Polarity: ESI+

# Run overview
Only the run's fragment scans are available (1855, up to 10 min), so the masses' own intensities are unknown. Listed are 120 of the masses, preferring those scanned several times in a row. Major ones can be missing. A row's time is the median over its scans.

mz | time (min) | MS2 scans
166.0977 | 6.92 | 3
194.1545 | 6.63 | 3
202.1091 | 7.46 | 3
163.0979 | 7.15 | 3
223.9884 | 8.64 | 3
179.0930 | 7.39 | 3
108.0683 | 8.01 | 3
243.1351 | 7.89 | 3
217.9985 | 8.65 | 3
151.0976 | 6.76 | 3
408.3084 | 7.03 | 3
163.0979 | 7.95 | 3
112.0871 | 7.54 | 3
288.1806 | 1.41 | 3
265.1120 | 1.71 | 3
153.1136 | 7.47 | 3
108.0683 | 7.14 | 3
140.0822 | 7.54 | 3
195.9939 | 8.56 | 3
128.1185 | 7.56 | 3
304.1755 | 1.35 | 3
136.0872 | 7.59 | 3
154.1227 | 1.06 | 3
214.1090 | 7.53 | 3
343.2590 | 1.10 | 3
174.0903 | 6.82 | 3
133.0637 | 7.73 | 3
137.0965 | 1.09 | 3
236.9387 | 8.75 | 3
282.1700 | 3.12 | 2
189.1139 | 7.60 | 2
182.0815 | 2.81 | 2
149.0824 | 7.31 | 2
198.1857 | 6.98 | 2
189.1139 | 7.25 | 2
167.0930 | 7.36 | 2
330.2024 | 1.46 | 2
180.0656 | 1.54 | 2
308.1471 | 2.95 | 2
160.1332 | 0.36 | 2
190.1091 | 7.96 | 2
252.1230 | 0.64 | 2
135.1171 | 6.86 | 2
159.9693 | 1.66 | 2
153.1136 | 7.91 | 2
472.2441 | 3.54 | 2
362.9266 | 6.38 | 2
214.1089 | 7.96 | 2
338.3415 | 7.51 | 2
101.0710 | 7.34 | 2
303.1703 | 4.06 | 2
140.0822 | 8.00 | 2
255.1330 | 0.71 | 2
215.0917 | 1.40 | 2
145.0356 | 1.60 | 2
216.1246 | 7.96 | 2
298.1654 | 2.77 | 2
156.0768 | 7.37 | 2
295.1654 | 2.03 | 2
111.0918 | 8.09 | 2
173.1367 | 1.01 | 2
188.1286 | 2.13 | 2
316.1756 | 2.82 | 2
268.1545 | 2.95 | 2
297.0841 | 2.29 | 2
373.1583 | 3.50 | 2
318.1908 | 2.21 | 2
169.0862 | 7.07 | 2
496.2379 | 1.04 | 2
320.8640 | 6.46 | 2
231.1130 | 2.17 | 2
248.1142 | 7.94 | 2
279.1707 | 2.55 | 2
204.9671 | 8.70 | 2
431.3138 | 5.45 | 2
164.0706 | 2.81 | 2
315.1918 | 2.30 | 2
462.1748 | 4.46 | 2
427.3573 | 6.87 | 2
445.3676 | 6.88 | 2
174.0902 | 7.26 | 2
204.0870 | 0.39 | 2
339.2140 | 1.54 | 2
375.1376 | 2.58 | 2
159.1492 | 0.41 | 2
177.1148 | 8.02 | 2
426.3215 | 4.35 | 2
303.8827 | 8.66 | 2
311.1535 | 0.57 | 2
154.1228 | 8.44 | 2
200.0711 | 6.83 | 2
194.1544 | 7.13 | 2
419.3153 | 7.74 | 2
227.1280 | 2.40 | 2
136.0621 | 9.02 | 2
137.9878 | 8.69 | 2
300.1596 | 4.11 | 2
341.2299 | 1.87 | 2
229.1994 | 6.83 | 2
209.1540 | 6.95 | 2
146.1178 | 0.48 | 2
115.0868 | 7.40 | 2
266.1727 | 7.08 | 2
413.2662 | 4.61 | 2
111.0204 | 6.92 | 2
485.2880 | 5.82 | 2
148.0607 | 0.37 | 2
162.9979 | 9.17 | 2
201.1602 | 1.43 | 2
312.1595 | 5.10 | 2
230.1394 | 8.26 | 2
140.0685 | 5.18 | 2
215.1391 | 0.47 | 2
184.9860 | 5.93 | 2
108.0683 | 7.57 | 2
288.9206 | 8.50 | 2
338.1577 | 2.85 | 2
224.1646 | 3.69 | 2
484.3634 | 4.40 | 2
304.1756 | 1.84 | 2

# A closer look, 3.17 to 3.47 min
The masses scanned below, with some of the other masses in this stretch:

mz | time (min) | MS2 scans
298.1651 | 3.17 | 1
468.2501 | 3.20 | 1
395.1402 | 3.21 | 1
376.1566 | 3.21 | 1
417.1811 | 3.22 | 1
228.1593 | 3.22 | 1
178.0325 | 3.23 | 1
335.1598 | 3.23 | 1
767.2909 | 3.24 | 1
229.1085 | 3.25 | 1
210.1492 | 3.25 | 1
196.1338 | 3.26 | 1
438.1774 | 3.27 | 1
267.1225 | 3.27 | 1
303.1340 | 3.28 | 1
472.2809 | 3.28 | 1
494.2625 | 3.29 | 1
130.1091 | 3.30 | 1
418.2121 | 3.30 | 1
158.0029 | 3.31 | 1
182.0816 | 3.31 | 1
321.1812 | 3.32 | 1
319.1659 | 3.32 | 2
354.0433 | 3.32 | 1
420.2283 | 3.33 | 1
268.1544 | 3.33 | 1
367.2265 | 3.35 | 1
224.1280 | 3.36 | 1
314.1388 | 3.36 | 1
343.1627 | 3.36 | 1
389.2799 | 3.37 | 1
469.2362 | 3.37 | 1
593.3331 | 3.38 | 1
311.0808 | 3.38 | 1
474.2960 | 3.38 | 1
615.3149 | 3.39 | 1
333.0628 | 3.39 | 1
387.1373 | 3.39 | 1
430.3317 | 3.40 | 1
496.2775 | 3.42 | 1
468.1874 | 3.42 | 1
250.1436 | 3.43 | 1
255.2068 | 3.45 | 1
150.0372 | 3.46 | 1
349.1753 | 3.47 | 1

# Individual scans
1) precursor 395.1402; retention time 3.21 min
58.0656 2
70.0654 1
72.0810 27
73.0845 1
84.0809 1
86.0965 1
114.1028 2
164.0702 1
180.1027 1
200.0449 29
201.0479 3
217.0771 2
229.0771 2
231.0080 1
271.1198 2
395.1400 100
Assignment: Tentatively Desacetyldiltiazem, COc1ccc(C2Sc3ccccc3N(CCN(C)C)C(=O)C2O)cc1 or a related isomer (C20H24N2O3S, [M+Na]+). This scan alone may not settle the call. (p = 0.69).
Peaks:
  m/z 58.0656 C3H8N+
  m/z 72.0810 C4H10N+
  m/z 180.1027 C10H14NO2+
  m/z 200.0449 C10H9NaO3+•
  m/z 229.0771 C11H14N2NaS+
  m/z 395.1400 C20H24N2NaO3S+ precursor
Candidates for C20H24N2O3S [M+Na]+, with the chance of each:
  Desacetyldiltiazem, COc1ccc(C2Sc3ccccc3N(CCN(C)C)C(=O)C2O)cc1 0.27
  not listed 0.73

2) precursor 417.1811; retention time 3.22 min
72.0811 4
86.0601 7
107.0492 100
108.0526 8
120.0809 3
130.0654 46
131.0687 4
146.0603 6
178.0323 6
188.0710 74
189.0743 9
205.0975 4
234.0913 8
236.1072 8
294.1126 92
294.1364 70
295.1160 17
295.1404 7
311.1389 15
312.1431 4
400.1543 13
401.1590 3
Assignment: Likely formula C25H24N2O4 ([M+H]+, ion C25H25N2O4+). (p = 0.96).
Peaks:
  m/z 72.0811 C4H10N+
  m/z 86.0601 C4H8NO+
  m/z 107.0492 C7H7O+
  m/z 130.0654 C9H8N+
  m/z 146.0603 C9H8NO+
  m/z 188.0710 C11H10NO2+
  m/z 205.0975 C11H13N2O2+
  m/z 234.0913 C16H12NO+
  m/z 236.1072 C16H14NO+
  m/z 294.1126 C18H16NO3+
  m/z 294.1364 C18H18N2O2+•
  m/z 311.1389 C18H19N2O3+
  m/z 400.1543 C25H22NO4+

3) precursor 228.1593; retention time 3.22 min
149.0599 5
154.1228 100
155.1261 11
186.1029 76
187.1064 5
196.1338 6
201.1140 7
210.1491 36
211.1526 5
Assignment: Composition C12H22NO3+; not identified further. (p = 1.00).
Peaks:
  m/z 154.1228 C9H16NO+
  m/z 196.1338 C11H18NO2+
  m/z 210.1491 C12H20NO2+
Candidates for C12H21NO3 [M+H]+, with the chance of each:
  2-[1-[(propanoylamino)methyl]cyclohexyl]acetic acid, CCC(=O)NCC1(CC(=O)O)CCCCC1 0.46
  not listed 0.54

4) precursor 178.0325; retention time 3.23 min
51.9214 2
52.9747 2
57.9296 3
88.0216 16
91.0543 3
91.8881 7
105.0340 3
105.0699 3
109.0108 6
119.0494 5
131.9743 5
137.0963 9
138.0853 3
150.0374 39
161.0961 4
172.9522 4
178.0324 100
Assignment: Losses from the precursor: CO to 150.0374. Candidate ion formulas, none certain: C9H8NOS+, score 0.74. Assuming C9H8NOS+: assigned ions: 150.0374 C8H8NS+, 119.0494 C8H7O+, 109.0108 C6H5S+, 105.0340 C7H5O+, 91.0543 C7H7+. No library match.

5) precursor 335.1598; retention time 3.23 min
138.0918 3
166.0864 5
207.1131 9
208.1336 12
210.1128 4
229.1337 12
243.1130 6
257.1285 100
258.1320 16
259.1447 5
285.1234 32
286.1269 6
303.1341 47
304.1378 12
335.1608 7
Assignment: Likely formula C17H22N2O5 ([M+H]+, ion C17H23N2O5+). (p = 0.97).
Peaks:
  m/z 166.0864 C9H12NO2+
  m/z 207.1131 C11H15N2O2+
  m/z 208.1336 C12H18NO2+
  m/z 210.1128 C11H16NO3+
  m/z 229.1337 C14H17N2O+
  m/z 243.1130 C14H15N2O2+
  m/z 257.1285 C15H17N2O2+
  m/z 259.1447 C15H19N2O2+
  m/z 285.1234 C16H17N2O3+
  m/z 303.1341 C16H19N2O4+
  m/z 335.1608 C17H23N2O5+ precursor

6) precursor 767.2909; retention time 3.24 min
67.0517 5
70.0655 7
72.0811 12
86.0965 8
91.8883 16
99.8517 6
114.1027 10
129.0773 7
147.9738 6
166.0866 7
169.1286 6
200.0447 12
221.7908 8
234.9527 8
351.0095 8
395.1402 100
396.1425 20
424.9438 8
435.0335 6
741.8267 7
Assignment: Elutes with scan 1, and the two masses fit one molecule, C20H24N2O3S, as [M+Na]+ there and [2M+Na]+ here. Tentatively Desacetyldiltiazem, COc1ccc(C2Sc3ccccc3N(CCN(C)C)C(=O)C2O)cc1 or a related isomer (C20H24N2O3S, [2M+Na]+). This ion alone may not settle the call. (p = 0.62).
Peaks:
  m/z 70.0655 C4H8N+
  m/z 72.0811 C4H10N+
  m/z 86.0965 C5H12N+
  m/z 114.1027 C5H12N3+
  m/z 129.0773 C4H9N4O+
  m/z 166.0866 C9H12NO2+

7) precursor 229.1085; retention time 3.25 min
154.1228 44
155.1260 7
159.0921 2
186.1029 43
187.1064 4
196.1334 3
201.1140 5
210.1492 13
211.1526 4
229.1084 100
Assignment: Ion formula probably C12H13N4O+. This scan alone may not settle the call.

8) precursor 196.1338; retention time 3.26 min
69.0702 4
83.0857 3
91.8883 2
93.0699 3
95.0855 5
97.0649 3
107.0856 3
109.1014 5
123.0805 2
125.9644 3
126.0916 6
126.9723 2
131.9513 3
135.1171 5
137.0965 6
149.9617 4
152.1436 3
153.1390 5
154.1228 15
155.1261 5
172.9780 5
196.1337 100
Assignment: Ion formula probably C11H18NO2+. (p = 0.56).
Peaks:
  m/z 69.0702 C5H9+
  m/z 83.0857 C6H11+
  m/z 93.0699 C7H9+
  m/z 95.0855 C7H11+
  m/z 97.0649 C6H9O+
  m/z 107.0856 C8H11+
  m/z 109.1014 C8H13+
  m/z 123.0805 C8H11O+
  m/z 126.0916 C7H12NO+
  m/z 135.1171 C10H15+
  m/z 137.0965 C9H13O+
  m/z 152.1436 C10H18N+
  m/z 154.1228 C9H16NO+
  m/z 196.1337 C11H18NO2+ precursor

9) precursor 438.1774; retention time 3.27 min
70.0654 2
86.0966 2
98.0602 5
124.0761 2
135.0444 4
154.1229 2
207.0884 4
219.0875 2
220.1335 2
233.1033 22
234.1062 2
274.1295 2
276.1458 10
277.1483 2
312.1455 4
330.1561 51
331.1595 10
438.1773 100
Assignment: Tentatively COc1cc2c(N)nc(N3CCN(C(=O)C4COc5ccccc5O4)CC3)nc2cc1O or a related isomer (C22H23N5O5, [M+H]+). (p = 0.51).
Peaks:
  m/z 70.0654 C4H8N+
  m/z 98.0602 C5H8NO+
  m/z 135.0444 C8H7O2+
  m/z 207.0884 C9H11N4O2+
  m/z 233.1033 C11H13N4O2+
  m/z 274.1295 C13H16N5O2+
  m/z 276.1458 C13H18N5O2+
  m/z 312.1455 C16H18N5O2+
  m/z 330.1561 C16H20N5O3+
  m/z 438.1773 C22H24N5O5+ precursor
Candidates for C22H23N5O5 [M+H]+, with the chance of each:
  COc1cc2c(N)nc(N3CCN(C(=O)C4COc5ccccc5O4)CC3)nc2cc1O 0.41
  COc1cc2nc(N3CCN(C(=O)C4COc5ccccc5O4)CC3)nc(N)c2cc1O 0.39
  not listed 0.20

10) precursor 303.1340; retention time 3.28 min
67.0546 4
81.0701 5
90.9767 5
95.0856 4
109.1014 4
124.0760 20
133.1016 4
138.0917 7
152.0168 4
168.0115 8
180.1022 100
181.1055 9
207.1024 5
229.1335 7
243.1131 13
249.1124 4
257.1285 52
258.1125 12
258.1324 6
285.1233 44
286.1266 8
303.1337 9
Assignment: Composition C16H19N2O4+; not identified further. (p = 0.99).
Peaks:
  m/z 81.0701 C6H9+
  m/z 95.0856 C7H11+
  m/z 124.0760 C7H10NO+
  m/z 138.0917 C8H12NO+
  m/z 180.1022 C10H14NO2+
  m/z 207.1024 C12H15O3+
  m/z 229.1335 C14H17N2O+
  m/z 243.1131 C14H15N2O2+
  m/z 249.1124 C14H17O4+
  m/z 257.1285 C15H17N2O2+
  m/z 258.1125 C15H16NO3+
  m/z 285.1233 C16H17N2O3+
  m/z 303.1337 C16H19N2O4+ precursor

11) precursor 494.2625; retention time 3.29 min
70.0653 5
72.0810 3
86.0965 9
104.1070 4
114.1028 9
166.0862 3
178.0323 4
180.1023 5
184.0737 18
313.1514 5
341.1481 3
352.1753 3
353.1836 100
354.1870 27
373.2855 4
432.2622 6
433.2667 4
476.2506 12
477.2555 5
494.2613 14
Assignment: By mass alone: 114.1028 C5H12N3+, 86.0965 C5H12N+, 70.0653 C4H8N+. No formula scored well. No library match.

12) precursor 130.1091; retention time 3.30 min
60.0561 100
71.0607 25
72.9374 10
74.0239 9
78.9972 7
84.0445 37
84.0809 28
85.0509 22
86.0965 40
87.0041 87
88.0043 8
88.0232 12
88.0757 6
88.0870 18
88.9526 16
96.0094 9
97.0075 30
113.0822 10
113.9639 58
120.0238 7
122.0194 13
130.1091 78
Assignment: Likely formula C4H11N5 ([M+H]+, ion C4H12N5+).

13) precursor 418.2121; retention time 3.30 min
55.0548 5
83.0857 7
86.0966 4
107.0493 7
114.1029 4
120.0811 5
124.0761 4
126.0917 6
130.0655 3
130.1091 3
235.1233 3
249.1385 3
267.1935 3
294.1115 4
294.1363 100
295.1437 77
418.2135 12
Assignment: By mass alone: 126.0917 C7H12NO+, 107.0493 C7H7O+, 83.0857 C6H11+. Candidate ion formulas, none certain: C25H28N3O3+, score 0.09. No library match.

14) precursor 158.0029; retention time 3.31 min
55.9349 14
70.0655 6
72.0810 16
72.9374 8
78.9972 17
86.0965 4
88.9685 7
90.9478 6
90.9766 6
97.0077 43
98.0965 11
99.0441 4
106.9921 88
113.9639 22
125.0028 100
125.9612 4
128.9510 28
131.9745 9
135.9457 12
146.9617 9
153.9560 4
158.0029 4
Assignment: No formula scored well. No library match.

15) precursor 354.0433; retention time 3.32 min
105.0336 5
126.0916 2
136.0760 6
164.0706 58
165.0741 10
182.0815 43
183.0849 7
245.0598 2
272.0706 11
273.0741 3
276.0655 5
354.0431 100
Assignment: Ion formula probably C18H12NO5S+.

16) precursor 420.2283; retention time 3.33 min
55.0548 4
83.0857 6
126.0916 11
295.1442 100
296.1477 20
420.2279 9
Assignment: Likely formula C25H29N3O3 ([M+H]+, ion C25H30N3O3+). (p = 0.70).
Peaks:
  m/z 55.0548 C4H7+
  m/z 83.0857 C6H11+
  m/z 126.0916 C7H12NO+
  m/z 295.1442 C18H19N2O2+
  m/z 420.2279 C25H30N3O3+ precursor

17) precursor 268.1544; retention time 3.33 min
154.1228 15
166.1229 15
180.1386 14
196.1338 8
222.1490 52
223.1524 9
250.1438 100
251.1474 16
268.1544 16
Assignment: Likely formula C14H21NO4 ([M+H]+, ion C14H22NO4+). (p = 0.92). Class: Carboxylic acids and derivatives.
Peaks:
  m/z 154.1228 C9H16NO+
  m/z 166.1229 C10H16NO+
  m/z 180.1386 C11H18NO+
  m/z 196.1338 C11H18NO2+
  m/z 222.1490 C13H20NO2+
  m/z 250.1438 C14H20NO3+
  m/z 268.1544 C14H22NO4+ precursor

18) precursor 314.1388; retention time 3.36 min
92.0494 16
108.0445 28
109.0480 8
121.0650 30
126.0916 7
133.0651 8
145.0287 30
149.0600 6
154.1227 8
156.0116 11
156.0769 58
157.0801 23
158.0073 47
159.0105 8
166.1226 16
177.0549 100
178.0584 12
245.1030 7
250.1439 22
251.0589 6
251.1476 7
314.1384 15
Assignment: Tentatively feruloyltyramine, COc1cc(C=CC(=O)NCCc2ccc(O)cc2)ccc1O (C18H19NO4, [M+H]+). (p = 0.57).
Peaks:
  m/z 92.0494 C6H6N+
  m/z 108.0445 C6H6NO+
  m/z 121.0650 C8H9O+
  m/z 126.0916 C7H12NO+
  m/z 133.0651 C9H9O+
  m/z 145.0287 C9H5O2+
  m/z 149.0600 C9H9O2+
  m/z 166.1226 C10H16NO+
  m/z 177.0549 C10H9O3+
  m/z 314.1384 C18H20NO4+ precursor
Candidates for C18H19NO4 [M+H]+, with the chance of each:
  feruloyltyramine, COc1cc(C=CC(=O)NCCc2ccc(O)cc2)ccc1O 0.57
  COc1ccc(C=CC(=O)NCCc2ccc(O)cc2)cc1O 0.03
  not listed 0.40

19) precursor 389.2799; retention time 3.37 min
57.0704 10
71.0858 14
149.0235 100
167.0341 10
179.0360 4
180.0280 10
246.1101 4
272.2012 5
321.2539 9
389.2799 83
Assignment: Composition C23H37N2O3+; not identified further. This scan alone may not settle the call. (p = 0.94).
Peaks:
  m/z 57.0704 C4H9+
  m/z 71.0858 C5H11+
  m/z 149.0235 C8H5O3+
  m/z 272.2012 C18H26NO+
  m/z 321.2539 C19H33N2O2+
  m/z 389.2799 C23H37N2O3+ precursor
Candidates for C23H36N2O3 [M+H]+, with the chance of each:
  o-Hydroxyfinasteride, CC(C)(CO)NC(=O)C1CCC2C3CCC4NC(=O)C=CC4(C)C3CCC12C 0.16
  CC(C)C1CCC(C(=O)NC(Cc2ccccc2)C(=O)OCC(C)(C)N)CC1 (in silico) 0.05
  not listed 0.79

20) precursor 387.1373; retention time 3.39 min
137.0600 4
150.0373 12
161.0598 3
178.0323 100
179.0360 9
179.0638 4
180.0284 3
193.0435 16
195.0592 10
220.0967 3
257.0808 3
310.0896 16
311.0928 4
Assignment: Tentatively COc1ccc(C2Sc3ccccc3N(CCN)C(=O)C2OC(C)=O)cc1 (C20H22N2O4S, [M+H]+). (p = 0.67). Class: Benzothiazepines.
Peaks:
  m/z 150.0373 C8H8NS+
  m/z 178.0323 C9H8NOS+
  m/z 179.0638 C9H11N2S+
  m/z 193.0435 C9H9N2OS+
  m/z 195.0592 C9H11N2OS+
  m/z 310.0896 C18H16NO2S+
Candidates for C20H22N2O4S [M+H]+, with the chance of each:
  COc1ccc(C2Sc3ccccc3N(CCN)C(=O)C2OC(C)=O)cc1 0.67
  not listed 0.33

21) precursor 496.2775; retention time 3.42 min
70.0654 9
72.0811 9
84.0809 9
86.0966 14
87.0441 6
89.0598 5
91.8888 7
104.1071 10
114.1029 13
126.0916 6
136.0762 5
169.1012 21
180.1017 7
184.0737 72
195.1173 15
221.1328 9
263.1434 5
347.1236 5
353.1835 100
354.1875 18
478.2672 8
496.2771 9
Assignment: By mass alone: 169.1012 C13H13+, 136.0762 C8H10NO+, 126.0916 C7H12NO+, 114.1029 C5H12N3+, 104.1071 C5H14NO+, 89.0598 C4H9O2+, 87.0441 C4H7O2+, 86.0966 C5H12N+, 84.0809 C5H10N+, 72.0811 C4H10N+, 70.0654 C4H8N+. No formula scored well. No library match.

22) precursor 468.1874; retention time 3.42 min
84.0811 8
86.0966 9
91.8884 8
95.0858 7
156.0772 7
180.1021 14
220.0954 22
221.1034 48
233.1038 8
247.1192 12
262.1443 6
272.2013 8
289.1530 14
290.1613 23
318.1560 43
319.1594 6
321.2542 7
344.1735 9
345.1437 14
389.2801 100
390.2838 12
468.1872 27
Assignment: Ion formula probably C23H26N5O6+. (p = 0.59).
Peaks:
  m/z 84.0811 C5H10N+
  m/z 86.0966 C5H12N+
  m/z 95.0858 C7H11+
  m/z 156.0772 C6H10N3O2+
  m/z 180.1021 C10H14NO2+
  m/z 221.1034 C10H13N4O2+
  m/z 233.1038 C11H13N4O2+
  m/z 247.1192 C12H15N4O2+
  m/z 262.1443 C15H20NO3+
  m/z 290.1613 C14H20N5O2+
  m/z 318.1560 C15H20N5O3+
  m/z 345.1437 C16H19N5O4+•
  m/z 468.1872 C23H26N5O6+ precursor

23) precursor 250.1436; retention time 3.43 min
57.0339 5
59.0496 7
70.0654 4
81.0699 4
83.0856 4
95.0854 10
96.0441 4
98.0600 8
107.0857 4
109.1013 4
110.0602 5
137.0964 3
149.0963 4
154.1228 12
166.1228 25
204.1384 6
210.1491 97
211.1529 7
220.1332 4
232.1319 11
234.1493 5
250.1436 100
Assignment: Level 4: C14H20NO3+.
Peaks:
  m/z 57.0339 C3H5O+
  m/z 59.0496 C3H7O+
  m/z 70.0654 C4H8N+
  m/z 81.0699 C6H9+
  m/z 83.0856 C6H11+
  m/z 95.0854 C7H11+
  m/z 96.0441 C5H6NO+
  m/z 98.0600 C5H8NO+
  m/z 109.1013 C8H13+
  m/z 110.0602 C6H8NO+
  m/z 149.0963 C10H13O+
  m/z 154.1228 C9H16NO+
  m/z 166.1228 C10H16NO+
  m/z 204.1384 C13H18NO+
  m/z 220.1332 C13H18NO2+
  m/z 250.1436 C14H20NO3+ precursor

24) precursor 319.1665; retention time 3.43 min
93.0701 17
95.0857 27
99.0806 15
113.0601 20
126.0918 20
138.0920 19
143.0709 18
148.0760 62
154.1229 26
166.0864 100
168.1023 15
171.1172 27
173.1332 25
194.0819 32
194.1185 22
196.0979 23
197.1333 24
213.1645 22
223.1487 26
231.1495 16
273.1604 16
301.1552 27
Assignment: Likely formula C17H22N2O4 ([M+H]+, ion C17H23N2O4+). This scan alone may not settle the call. (p = 0.74).
Peaks:
  m/z 93.0701 C7H9+
  m/z 95.0857 C7H11+
  m/z 99.0806 C6H11O+
  m/z 113.0601 C6H9O2+
  m/z 126.0918 C7H12NO+
  m/z 138.0920 C8H12NO+
  m/z 143.0709 C7H11O3+
  m/z 148.0760 C9H10NO+
  m/z 154.1229 C9H16NO+
  m/z 166.0864 C9H12NO2+
  m/z 168.1023 C9H14NO2+
  m/z 171.1172 C13H15+
  m/z 173.1332 C13H17+
  m/z 194.0819 C10H12NO3+
  m/z 194.1185 C11H16NO2+
  m/z 196.0979 C10H14NO3+
  m/z 197.1333 C15H17+
  m/z 213.1645 C16H21+
  m/z 231.1495 C14H19N2O+
  m/z 273.1604 C16H21N2O2+
  m/z 301.1552 C17H21N2O3+

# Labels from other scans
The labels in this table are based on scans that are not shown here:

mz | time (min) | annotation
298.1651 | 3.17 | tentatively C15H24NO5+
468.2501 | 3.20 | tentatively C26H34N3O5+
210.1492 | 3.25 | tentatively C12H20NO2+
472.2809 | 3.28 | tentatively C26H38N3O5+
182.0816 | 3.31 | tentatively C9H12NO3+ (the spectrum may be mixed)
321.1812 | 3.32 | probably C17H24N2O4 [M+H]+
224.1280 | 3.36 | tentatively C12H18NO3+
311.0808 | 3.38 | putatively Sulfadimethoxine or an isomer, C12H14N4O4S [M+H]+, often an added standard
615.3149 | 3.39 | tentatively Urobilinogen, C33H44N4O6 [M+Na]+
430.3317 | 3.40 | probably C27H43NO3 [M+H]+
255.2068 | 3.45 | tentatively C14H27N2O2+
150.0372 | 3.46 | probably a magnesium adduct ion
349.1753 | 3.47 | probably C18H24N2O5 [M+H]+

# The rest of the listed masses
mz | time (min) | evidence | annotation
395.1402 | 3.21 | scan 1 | tentatively Desacetyldiltiazem or an isomer, C20H24N2O3S [M+Na]+
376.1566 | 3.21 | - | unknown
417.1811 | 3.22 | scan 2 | probably C25H24N2O4 [M+H]+
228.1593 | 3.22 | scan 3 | C12H22NO3+
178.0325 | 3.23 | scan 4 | unknown
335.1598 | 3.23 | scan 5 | probably C17H22N2O5 [M+H]+
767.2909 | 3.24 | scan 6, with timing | probably [2M+Na]+ of the molecule that gives 395.1402 (tentatively Desacetyldiltiazem or an isomer)
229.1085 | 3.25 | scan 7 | tentatively C12H13N4O+
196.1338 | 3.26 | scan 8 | tentatively C11H18NO2+
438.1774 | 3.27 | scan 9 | tentatively COc1cc2c(N)nc(N3CCN(C(=O)C4COc5ccccc5O4)CC3)nc2cc1O or an isomer, C22H23N5O5 [M+H]+
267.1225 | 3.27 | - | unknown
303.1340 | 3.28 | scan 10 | C16H19N2O4+
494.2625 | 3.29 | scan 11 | unknown
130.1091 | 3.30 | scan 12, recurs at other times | probably C4H11N5 [M+H]+ (perhaps background, or a peak's tail)
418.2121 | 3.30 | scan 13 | unknown
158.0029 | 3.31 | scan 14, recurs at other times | unknown (perhaps background, or a peak's tail)
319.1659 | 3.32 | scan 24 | probably C17H22N2O4 [M+H]+
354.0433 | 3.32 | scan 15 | tentatively C18H12NO5S+
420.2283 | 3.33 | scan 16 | probably C25H29N3O3 [M+H]+
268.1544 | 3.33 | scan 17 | probably C14H21NO4 [M+H]+
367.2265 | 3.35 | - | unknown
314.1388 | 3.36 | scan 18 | tentatively feruloyltyramine, C18H19NO4 [M+H]+
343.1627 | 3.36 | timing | probably [M+Na]+ of the molecule that gives 321.1812 (C17H24N2O4)
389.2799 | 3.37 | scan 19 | probably C23H37N2O3+
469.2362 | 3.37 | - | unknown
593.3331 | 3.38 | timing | probably [M+H]+ of the molecule that gives 615.3149 (tentatively Urobilinogen)
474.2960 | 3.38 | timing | probably [M+2Na-H]+ of the molecule that gives 430.3317 (C27H43NO3)
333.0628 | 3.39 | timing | probably [M+Na]+ of the molecule that gives 311.0808 (putatively Sulfadimethoxine or an isomer), often an added standard
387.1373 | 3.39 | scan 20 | tentatively COc1ccc(C2Sc3ccccc3N(CCN)C(=O)C2OC(C)=O)cc1, C20H22N2O4S [M+H]+
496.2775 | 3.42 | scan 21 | unknown
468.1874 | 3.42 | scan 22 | tentatively C23H26N5O6+
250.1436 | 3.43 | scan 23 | C14H20NO3+

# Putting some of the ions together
- At 3.21 min, 2 masses probably come from one molecule, tentatively Desacetyldiltiazem or an isomer (C20H24N2O3S): 395.1402 [M+Na]+ and 767.2909 [2M+Na]+.
- At 3.32 min, 2 masses probably come from one molecule, C17H24N2O4: 321.1812 [M+H]+ and 343.1627 [M+Na]+.
- At 3.38 min, 2 masses probably come from one molecule, putatively Sulfadimethoxine or an isomer (C12H14N4O4S), often an added standard: 311.0808 [M+H]+ and 333.0628 [M+Na]+.
- At 3.39 min, 2 masses probably come from one molecule, tentatively Urobilinogen (C33H44N4O6): 615.3149 [M+Na]+ and 593.3331 [M+H]+.
- At 3.40 min, 2 masses probably come from one molecule, C27H43NO3: 430.3317 [M+H]+ and 474.2960 [M+2Na-H]+.